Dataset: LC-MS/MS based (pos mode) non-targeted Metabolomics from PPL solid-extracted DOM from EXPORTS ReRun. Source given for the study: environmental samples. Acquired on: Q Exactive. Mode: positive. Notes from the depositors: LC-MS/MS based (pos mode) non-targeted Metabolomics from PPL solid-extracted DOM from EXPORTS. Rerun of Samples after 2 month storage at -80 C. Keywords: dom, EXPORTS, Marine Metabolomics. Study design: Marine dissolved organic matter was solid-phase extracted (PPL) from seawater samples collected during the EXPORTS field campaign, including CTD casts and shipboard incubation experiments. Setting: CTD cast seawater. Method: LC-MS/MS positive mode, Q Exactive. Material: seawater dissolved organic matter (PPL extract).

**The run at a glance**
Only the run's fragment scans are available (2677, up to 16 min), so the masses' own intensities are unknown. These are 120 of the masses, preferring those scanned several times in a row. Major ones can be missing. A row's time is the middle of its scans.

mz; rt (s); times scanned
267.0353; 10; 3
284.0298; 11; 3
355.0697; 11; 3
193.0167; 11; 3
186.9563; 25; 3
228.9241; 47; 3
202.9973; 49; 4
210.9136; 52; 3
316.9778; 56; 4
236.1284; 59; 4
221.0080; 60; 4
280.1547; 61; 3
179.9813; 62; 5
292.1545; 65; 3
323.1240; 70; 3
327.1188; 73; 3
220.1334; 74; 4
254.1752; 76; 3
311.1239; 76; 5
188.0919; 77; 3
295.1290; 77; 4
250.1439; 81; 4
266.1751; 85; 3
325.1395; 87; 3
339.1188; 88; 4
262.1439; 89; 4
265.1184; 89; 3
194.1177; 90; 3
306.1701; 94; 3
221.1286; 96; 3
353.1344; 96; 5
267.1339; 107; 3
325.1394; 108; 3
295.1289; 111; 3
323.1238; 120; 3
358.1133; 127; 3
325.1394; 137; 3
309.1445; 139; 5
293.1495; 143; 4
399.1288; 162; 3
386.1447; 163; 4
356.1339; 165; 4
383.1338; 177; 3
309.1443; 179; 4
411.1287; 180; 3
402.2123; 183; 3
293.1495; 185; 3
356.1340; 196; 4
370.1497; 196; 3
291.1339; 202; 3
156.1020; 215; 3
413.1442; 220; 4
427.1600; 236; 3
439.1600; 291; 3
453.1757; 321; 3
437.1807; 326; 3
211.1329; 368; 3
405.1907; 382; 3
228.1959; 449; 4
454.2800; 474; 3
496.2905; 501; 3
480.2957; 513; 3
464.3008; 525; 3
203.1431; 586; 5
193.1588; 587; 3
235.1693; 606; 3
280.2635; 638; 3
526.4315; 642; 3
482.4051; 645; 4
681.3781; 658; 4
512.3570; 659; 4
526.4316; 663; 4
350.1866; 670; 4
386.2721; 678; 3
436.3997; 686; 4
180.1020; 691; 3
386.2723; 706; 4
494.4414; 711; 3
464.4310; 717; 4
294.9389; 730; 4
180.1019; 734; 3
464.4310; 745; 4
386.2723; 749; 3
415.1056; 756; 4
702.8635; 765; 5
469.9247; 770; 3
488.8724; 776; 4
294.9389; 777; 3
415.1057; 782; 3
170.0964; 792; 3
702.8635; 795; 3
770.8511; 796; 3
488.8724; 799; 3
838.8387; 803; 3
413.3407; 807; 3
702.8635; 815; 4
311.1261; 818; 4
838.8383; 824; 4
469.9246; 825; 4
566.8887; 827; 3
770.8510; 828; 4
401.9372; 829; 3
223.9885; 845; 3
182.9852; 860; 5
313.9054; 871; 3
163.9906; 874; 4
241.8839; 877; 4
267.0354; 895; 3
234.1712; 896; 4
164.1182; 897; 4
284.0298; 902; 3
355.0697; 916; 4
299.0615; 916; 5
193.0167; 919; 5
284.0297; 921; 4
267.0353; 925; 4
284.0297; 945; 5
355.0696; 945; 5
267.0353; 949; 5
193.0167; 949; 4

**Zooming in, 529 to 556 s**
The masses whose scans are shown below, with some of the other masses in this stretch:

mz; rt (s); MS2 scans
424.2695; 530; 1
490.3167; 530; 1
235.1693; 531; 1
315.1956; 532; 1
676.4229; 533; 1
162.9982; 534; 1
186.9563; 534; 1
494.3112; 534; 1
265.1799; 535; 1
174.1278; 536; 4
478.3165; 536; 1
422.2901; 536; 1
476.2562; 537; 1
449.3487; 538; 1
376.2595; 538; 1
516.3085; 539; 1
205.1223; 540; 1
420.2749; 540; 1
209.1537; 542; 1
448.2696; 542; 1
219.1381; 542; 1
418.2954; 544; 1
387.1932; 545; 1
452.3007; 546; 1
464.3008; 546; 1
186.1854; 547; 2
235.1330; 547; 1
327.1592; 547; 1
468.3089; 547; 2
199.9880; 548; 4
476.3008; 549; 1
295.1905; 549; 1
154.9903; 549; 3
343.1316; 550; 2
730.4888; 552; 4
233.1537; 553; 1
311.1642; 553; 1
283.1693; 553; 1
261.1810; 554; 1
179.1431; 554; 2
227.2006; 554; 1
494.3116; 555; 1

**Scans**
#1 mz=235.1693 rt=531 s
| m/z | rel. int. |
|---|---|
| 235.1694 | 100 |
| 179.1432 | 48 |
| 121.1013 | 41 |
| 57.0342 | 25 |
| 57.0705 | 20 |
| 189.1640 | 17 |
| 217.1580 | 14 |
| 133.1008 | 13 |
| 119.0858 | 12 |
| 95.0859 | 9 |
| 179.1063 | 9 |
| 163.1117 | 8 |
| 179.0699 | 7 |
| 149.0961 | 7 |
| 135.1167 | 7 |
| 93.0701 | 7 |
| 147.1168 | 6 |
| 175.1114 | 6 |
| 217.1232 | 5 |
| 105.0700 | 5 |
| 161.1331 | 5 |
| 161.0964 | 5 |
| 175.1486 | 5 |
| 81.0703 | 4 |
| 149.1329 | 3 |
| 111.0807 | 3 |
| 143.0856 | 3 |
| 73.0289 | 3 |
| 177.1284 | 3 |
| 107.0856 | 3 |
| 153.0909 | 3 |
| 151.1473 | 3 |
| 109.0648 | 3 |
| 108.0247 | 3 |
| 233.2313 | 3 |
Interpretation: Likely formula C15H22O2 ([M+H]+, ion C15H23O2+).
Fragment ions:
  235.1694 C15H23O2+ (precursor)
  189.1640 C14H21+ loss of CH2O2
  179.1432 C12H19O+ loss of C3H4O
  179.1063 C11H15O2+ loss of C4H8
  177.1284 C12H17O+ loss of C3H6O
  175.1486 C13H19+ loss of C2H4O2
  175.1114 C12H15O+ loss of C3H8O
  163.1117 C11H15O+ loss of C4H8O
  161.1331 C12H17+ loss of C3H6O2
  161.0964 C11H13O+ loss of C4H10O
  153.0909 C9H13O2+ loss of C6H10
  149.1329 C11H17+ loss of C4H6O2
  149.0961 C10H13O+ loss of C5H10O
  147.1168 C11H15+ loss of C4H8O2
  135.1167 C10H15+
  133.1008 C10H13+
  121.1013 C9H13+
  119.0858 C9H11+
  111.0807 C7H11O+
  109.0648 C7H9O+
  107.0856 C8H11+
  105.0700 C8H9+
  95.0859 C7H11+
  93.0701 C7H9+
  81.0703 C6H9+
  73.0289 C3H5O2+
  57.0705 C4H9+
  57.0342 C3H5O+

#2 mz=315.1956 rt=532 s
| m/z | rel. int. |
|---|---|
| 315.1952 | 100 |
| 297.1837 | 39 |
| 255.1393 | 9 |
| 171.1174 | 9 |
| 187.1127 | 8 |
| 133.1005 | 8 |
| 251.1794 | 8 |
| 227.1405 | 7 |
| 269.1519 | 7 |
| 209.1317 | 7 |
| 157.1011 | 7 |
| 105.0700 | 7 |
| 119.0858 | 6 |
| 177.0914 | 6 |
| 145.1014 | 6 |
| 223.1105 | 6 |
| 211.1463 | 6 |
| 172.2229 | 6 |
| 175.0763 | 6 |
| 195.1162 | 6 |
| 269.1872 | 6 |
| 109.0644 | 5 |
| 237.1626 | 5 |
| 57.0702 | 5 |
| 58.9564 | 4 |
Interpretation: The ion is C20H27O3+.

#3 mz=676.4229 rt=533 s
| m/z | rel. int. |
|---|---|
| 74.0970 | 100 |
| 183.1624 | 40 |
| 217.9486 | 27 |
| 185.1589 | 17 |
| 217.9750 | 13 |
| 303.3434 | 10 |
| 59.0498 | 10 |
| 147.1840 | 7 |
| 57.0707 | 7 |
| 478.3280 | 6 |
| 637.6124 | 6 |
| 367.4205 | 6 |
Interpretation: By mass alone: 74.0970 C4H12N+, 59.0498 C3H7O+.

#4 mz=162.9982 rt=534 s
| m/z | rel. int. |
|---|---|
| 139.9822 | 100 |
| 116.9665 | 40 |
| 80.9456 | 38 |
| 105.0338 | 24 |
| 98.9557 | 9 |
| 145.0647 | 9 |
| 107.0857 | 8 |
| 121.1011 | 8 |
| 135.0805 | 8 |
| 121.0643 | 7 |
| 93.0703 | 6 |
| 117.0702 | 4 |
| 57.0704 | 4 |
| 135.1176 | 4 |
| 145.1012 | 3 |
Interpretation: Likely inorganic or metal-containing ion. This scan alone may not settle the call.

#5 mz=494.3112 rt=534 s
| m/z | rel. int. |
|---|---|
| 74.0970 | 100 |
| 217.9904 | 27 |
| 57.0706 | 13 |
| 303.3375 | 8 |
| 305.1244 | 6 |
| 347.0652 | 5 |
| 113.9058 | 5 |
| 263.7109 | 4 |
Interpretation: By mass alone: 74.0970 C4H12N+. Ranked ion formulas (unconfirmed): C27H44NO7+ 0.18.

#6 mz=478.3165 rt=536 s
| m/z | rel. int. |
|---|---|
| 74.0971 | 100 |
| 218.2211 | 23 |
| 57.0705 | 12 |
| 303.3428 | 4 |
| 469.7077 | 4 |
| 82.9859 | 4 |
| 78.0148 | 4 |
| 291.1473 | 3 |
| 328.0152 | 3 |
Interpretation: By mass alone: 74.0971 C4H12N+, 57.0705 C4H9+. Ranked ion formulas (unconfirmed): C27H44NO6+ 0.43.

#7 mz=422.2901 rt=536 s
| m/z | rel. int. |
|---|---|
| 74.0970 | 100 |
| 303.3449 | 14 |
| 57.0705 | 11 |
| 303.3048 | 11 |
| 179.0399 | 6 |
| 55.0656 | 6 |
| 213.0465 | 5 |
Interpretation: Best ion formula, uncertain: C24H40NO5+. This scan alone may not settle the call.
Fragment ions:
  303.3048 C22H39+
  74.0970 C4H12N+
  57.0705 C4H9+

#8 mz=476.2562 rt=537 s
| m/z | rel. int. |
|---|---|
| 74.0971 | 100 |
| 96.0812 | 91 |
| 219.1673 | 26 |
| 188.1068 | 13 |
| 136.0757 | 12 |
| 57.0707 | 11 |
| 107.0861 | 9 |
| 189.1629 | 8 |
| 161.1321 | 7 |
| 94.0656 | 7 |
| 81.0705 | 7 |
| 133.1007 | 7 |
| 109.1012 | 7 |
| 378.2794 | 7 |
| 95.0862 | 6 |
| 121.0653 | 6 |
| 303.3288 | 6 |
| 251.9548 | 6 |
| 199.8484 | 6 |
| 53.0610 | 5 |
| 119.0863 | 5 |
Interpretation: By mass alone: 136.0757 C8H10NO+, 121.0653 C8H9O+, 109.1012 C8H13+, 107.0861 C8H11+, 96.0812 C6H10N+, 95.0862 C7H11+, 94.0656 C6H8N+, 81.0705 C6H9+, 74.0971 C4H12N+.

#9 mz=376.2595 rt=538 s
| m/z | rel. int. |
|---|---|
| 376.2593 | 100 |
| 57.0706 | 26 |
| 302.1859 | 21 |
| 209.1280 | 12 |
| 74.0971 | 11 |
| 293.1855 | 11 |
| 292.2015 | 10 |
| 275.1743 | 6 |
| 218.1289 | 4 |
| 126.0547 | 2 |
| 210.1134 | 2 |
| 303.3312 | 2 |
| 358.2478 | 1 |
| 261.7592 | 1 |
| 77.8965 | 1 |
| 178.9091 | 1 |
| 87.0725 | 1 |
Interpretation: [M+H]+ of C21H33N3O3, probably CC(C)(C)C(=O)Nc1cc(NC(=O)C(C)(C)C)cc(NC(=O)C(C)(C)C)c1.

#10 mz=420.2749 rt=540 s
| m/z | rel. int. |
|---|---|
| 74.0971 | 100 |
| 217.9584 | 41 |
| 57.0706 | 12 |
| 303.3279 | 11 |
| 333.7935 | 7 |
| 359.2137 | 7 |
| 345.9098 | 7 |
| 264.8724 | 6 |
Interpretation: Best ion formula, uncertain: C24H38NO5+. This scan alone may not settle the call.
Fragment ions:
  74.0971 C4H12N+
  57.0706 C4H9+

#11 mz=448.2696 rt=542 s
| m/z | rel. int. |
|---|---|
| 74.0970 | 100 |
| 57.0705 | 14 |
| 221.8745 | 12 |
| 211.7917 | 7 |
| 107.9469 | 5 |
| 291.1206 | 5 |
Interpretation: Ranked ion formulas (unconfirmed): C25H38NO6+ 0.53. Under C25H38NO6+: assigned ions: 74.0970 C4H12N+, 57.0705 C4H9+.

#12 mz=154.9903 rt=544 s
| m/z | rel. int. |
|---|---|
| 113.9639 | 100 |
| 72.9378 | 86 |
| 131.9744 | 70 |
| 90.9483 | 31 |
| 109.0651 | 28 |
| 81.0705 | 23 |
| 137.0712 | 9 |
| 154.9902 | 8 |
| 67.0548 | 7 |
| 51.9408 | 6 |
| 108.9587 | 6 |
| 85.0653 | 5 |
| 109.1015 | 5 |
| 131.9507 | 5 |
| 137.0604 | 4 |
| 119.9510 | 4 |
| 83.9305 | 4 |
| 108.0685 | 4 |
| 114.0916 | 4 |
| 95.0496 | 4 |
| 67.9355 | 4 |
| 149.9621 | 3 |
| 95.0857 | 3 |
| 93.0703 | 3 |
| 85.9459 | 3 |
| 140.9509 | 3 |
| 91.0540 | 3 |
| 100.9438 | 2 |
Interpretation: Likely inorganic or metal-containing ion.

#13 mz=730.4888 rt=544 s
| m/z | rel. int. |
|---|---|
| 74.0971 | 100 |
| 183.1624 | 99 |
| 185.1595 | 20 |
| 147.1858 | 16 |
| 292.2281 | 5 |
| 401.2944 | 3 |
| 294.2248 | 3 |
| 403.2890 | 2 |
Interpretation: Ranked ion formulas (unconfirmed): C42H68NO9+ 0.58. The first would be C42H67NO9 as [M+H]+. Under C42H68NO9+: fragments: 292.2281 C18H30NO2+, 74.0971 C4H12N+.

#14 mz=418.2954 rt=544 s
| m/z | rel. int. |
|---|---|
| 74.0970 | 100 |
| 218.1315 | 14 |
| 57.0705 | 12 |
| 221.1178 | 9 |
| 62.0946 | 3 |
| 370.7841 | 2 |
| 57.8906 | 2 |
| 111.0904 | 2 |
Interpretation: Ranked ion formulas (unconfirmed): C25H40NO4+ 0.79. The first would be C25H39NO4 as [M+H]+. Under C25H40NO4+: fragment formulas: 221.1178 C13H17O3+, 74.0970 C4H12N+, 57.0705 C4H9+.

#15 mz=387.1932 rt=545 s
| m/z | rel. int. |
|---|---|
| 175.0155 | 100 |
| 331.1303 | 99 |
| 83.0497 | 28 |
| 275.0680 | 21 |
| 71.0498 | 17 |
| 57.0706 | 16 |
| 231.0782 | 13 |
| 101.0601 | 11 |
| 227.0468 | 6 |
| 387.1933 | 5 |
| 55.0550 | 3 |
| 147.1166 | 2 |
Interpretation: Best ion formula, uncertain: C21H27N2O5+.
Fragment ions:
  387.1933 C21H27N2O5+ (precursor)
  331.1303 C17H19N2O5+ loss of C4H8
  275.0680 C13H11N2O5+
  101.0601 C5H9O2+
  83.0497 C5H7O+
  71.0498 C4H7O+
  57.0706 C4H9+

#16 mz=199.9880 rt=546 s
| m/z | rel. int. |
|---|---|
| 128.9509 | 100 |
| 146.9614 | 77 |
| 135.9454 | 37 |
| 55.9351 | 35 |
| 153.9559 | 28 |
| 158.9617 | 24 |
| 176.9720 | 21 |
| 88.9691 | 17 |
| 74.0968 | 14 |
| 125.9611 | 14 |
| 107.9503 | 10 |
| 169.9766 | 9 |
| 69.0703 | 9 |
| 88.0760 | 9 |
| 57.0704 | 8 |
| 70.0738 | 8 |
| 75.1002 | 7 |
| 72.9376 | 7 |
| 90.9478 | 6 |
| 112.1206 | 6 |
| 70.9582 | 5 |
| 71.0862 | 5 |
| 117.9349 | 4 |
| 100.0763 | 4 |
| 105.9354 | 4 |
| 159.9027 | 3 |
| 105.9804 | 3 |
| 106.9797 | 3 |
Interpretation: Likely inorganic or metal-containing ion.

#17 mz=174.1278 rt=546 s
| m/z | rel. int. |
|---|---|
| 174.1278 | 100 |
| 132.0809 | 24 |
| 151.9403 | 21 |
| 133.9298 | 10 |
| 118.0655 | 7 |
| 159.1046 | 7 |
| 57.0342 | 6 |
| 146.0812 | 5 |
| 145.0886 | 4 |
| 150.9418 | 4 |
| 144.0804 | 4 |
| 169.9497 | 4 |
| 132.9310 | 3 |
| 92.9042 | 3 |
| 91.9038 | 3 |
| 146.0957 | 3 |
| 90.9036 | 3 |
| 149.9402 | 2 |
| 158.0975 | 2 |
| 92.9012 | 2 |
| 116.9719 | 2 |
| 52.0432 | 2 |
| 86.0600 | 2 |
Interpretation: [M+H]+ of C12H15N, probably 2,2,4-Trimethyl-1,2-dihydroquinoline, CC1=CC(C)(C)Nc2ccccc21.

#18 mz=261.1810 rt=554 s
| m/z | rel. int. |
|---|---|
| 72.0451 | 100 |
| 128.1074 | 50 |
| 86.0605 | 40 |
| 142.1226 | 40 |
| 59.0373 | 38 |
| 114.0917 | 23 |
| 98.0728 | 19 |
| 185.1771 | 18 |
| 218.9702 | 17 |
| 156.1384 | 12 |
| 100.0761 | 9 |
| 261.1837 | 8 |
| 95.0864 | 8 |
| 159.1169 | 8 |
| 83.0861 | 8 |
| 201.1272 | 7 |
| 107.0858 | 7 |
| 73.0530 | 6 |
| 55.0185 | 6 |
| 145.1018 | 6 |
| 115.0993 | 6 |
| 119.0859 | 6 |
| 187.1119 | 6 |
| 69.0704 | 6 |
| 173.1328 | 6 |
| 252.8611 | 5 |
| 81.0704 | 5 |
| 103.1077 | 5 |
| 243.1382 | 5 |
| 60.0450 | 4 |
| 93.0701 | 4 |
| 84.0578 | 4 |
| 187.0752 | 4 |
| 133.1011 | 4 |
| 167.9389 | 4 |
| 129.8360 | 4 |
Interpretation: Likely formula C12H24N2O4 ([M+H]+, ion C12H25N2O4+).
Fragment ions:
  261.1837 C12H25N2O4+ (precursor)
  156.1384 C9H18NO+
  145.1018 C11H13+
  142.1226 C8H16NO+
  128.1074 C7H14NO+
  119.0859 C9H11+
  114.0917 C6H12NO+
  107.0858 C8H11+
  100.0761 C5H10NO+
  95.0864 C7H11+
  86.0605 C4H8NO+
  83.0861 C6H11+
  81.0704 C6H9+
  72.0451 C3H6NO+
  69.0704 C5H9+
  60.0450 C2H6NO+
  55.0185 C3H3O+

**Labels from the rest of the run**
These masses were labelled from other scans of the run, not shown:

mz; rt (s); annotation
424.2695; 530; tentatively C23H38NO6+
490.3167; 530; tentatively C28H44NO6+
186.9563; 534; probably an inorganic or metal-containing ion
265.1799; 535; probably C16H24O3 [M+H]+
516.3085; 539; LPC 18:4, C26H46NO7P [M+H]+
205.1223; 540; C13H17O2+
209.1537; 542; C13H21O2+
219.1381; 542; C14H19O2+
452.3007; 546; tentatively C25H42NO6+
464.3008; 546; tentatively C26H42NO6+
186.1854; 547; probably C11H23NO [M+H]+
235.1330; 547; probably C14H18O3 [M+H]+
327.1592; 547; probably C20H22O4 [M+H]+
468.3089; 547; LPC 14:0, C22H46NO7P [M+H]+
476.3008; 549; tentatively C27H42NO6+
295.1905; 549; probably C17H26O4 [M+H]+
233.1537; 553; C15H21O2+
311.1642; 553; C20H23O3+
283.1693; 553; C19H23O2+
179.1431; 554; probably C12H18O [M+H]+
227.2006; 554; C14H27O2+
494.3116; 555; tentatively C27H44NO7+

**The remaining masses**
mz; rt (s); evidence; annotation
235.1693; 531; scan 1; probably C15H22O2 [M+H]+
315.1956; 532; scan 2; probably C20H27O3+
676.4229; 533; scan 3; unlabelled
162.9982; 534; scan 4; probably an inorganic or metal-containing ion
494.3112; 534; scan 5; unlabelled
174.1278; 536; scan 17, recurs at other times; likely 2,2,4-Trimethyl-1,2-dihydroquinoline, C12H15N [M+H]+, usually a lab contaminant (perhaps background, or a peak's tail)
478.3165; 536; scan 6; unlabelled
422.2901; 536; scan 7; tentatively C24H40NO5+
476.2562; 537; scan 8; unlabelled
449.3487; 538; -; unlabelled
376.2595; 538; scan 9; likely CC(C)(C)C(=O)Nc1cc(NC(=O)C(C)(C)C)cc(NC(=O)C(C)(C)C)c1, C21H33N3O3 [M+H]+, usually a lab contaminant
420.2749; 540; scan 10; tentatively C24H38NO5+
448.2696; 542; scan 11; unlabelled
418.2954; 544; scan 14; unlabelled
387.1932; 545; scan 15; tentatively C21H27N2O5+
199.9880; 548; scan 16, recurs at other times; probably an inorganic or metal-containing ion (perhaps background, or a peak's tail)
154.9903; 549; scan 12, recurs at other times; probably an inorganic or metal-containing ion (perhaps background, or a peak's tail)
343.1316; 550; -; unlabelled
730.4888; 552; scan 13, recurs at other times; unlabelled (perhaps background, or a peak's tail)
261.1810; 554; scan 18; probably C12H24N2O4 [M+H]+